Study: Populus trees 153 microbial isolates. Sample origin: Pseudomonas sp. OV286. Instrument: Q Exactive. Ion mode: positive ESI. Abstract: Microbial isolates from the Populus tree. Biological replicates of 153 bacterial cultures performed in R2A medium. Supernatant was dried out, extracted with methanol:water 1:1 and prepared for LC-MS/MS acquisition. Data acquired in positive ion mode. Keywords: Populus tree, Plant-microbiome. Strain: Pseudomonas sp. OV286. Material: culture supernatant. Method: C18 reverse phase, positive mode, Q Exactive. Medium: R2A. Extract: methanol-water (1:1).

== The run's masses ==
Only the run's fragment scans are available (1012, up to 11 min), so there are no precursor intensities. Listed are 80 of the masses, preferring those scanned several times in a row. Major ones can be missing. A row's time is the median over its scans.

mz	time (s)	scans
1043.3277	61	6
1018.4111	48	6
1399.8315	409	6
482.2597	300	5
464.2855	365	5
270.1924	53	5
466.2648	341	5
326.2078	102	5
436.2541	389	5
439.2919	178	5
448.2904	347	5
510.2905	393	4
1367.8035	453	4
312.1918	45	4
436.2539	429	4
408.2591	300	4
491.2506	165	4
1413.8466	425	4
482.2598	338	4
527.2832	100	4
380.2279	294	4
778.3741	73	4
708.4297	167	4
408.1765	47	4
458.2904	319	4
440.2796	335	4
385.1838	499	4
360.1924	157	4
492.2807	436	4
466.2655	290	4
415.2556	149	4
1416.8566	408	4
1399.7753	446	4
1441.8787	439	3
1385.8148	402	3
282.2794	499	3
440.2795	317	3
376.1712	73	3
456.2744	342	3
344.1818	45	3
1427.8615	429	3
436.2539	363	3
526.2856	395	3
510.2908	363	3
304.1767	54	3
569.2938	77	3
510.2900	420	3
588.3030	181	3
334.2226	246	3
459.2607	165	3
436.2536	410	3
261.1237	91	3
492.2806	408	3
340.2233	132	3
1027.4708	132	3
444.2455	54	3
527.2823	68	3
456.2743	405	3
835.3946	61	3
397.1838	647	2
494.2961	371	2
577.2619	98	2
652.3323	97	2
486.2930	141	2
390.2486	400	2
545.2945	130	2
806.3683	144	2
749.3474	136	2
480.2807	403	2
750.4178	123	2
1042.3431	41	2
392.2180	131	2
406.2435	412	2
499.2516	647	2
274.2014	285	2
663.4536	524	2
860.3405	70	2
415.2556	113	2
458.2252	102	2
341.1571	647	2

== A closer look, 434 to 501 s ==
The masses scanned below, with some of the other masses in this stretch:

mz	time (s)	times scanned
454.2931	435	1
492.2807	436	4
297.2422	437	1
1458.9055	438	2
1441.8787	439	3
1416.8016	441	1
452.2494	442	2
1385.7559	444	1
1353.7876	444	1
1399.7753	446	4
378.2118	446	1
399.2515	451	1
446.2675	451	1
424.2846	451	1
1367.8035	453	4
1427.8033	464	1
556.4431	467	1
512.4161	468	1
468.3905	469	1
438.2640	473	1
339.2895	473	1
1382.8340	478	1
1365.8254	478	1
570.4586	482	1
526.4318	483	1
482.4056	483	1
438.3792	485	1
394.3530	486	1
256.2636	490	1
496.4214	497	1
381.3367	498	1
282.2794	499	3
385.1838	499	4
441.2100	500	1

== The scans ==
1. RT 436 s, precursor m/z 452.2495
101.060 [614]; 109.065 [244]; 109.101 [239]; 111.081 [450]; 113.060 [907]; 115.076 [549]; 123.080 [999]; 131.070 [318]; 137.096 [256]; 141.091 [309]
Best ion formula, uncertain: C20H38NO10+.

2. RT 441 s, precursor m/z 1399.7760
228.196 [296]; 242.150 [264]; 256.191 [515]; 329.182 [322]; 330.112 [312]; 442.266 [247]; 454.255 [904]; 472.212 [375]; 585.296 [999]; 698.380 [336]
No confident match or formula.

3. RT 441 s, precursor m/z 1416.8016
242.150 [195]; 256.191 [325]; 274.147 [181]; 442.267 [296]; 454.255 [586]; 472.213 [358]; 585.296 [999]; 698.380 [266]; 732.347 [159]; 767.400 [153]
Unassigned.

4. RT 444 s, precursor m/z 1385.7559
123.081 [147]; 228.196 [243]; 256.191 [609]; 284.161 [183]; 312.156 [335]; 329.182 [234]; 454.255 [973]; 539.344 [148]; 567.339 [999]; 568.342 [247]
Small ions: 123.081 C8H11O+.

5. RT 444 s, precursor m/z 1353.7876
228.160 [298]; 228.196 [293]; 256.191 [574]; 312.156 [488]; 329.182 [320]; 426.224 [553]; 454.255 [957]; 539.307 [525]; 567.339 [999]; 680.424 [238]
Unassigned.

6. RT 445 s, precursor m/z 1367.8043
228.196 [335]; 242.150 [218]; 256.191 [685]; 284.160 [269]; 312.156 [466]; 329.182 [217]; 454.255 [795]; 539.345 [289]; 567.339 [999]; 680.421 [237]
No confident match or formula.

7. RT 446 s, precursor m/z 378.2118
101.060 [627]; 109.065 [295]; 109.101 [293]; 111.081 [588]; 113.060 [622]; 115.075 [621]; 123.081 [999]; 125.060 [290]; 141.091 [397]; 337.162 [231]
Best ion formula, uncertain: C17H32NO8+.

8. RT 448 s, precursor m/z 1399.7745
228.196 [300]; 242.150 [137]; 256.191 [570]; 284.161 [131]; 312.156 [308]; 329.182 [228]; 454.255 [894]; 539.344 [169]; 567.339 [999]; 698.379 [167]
No annotation.

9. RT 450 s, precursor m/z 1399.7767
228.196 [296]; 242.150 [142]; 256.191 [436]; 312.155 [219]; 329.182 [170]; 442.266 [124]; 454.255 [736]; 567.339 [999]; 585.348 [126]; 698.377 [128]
No annotation.

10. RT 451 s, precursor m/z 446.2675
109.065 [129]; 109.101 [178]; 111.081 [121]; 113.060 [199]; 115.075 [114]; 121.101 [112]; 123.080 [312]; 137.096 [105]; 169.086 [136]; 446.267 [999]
Best ion formula, uncertain: C27H37NNaO3+. This ion alone may not settle the call.

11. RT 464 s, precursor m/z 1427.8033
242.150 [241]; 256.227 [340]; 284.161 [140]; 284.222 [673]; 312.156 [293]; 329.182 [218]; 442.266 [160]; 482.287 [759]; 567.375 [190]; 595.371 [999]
Unassigned.

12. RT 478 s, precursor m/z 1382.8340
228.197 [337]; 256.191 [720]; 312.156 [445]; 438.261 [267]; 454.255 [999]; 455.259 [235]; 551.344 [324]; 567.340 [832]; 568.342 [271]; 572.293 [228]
No confident match or formula.

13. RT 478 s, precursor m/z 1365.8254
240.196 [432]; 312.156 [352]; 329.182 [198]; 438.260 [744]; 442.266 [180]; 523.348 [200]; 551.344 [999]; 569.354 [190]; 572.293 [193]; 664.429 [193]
No confident match or formula.

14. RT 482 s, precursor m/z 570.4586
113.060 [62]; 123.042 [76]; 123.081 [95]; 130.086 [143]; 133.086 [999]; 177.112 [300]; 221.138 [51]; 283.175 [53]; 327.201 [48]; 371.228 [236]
C29H64NO9+; most likely C29H60O9 as [M+NH4]+. No structure assigned. Class: Organooxygen compounds.
Possible structures for C29H60O9 [M+NH4]+ (probability): CCCCCCCCCCCC(C)OCCOCCOCCOCCOCCOCCOCCOCCO (0.27); CCCCCCCCCCCCCOCCOCCOCCOCCOCCOCCOCCOCCO (0.18); none of these (0.55)

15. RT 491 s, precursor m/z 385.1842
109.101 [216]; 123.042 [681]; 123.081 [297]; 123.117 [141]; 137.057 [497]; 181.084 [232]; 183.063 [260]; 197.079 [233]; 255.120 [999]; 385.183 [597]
Small ions: 123.117 C9H15+, 123.081 C8H11O+, 109.101 C8H13+. Tentative formulas, best first: C17H30NaO8+ 0.16.

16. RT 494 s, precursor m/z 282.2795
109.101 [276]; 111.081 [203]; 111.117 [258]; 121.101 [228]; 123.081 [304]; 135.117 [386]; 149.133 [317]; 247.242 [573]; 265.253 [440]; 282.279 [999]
Neutral losses: NH3 to 265.253, H2O + NH3 to 247.242. Tentatively the lipid FA 18:1 amide (C18H35NO, [M+H]+).

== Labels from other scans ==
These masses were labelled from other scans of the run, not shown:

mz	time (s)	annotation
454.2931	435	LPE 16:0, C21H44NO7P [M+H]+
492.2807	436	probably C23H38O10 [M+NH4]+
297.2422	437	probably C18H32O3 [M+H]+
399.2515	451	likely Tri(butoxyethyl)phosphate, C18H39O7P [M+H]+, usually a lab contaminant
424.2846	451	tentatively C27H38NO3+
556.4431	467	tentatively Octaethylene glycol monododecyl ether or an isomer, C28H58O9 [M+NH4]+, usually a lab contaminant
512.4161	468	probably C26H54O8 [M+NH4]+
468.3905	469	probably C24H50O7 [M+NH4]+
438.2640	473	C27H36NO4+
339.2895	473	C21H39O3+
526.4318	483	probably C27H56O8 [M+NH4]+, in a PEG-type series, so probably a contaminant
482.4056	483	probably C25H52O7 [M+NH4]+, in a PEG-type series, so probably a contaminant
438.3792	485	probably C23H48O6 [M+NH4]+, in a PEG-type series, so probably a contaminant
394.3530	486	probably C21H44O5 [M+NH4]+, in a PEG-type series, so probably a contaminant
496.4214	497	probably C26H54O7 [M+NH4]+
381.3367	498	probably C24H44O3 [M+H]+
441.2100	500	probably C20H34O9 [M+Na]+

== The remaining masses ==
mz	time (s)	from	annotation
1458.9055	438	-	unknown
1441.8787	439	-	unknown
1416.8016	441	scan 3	unknown
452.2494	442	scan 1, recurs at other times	tentatively C20H38NO10+ (perhaps background, or a peak's tail)
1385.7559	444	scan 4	unknown
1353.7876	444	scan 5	unknown
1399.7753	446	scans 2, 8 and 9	unknown
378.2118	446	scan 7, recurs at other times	tentatively C17H32NO8+ (perhaps background, or a peak's tail)
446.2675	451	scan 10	tentatively C27H37NNaO3+
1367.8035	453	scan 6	unknown
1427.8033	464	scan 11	unknown
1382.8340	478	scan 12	unknown
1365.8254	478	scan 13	unknown
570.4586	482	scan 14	probably C29H60O9 [M+NH4]+, in a PEG-type series, so probably a contaminant
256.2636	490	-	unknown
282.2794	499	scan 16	tentatively FA 18:1 amide, C18H35NO [M+H]+, usually a lab contaminant
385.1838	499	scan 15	unknown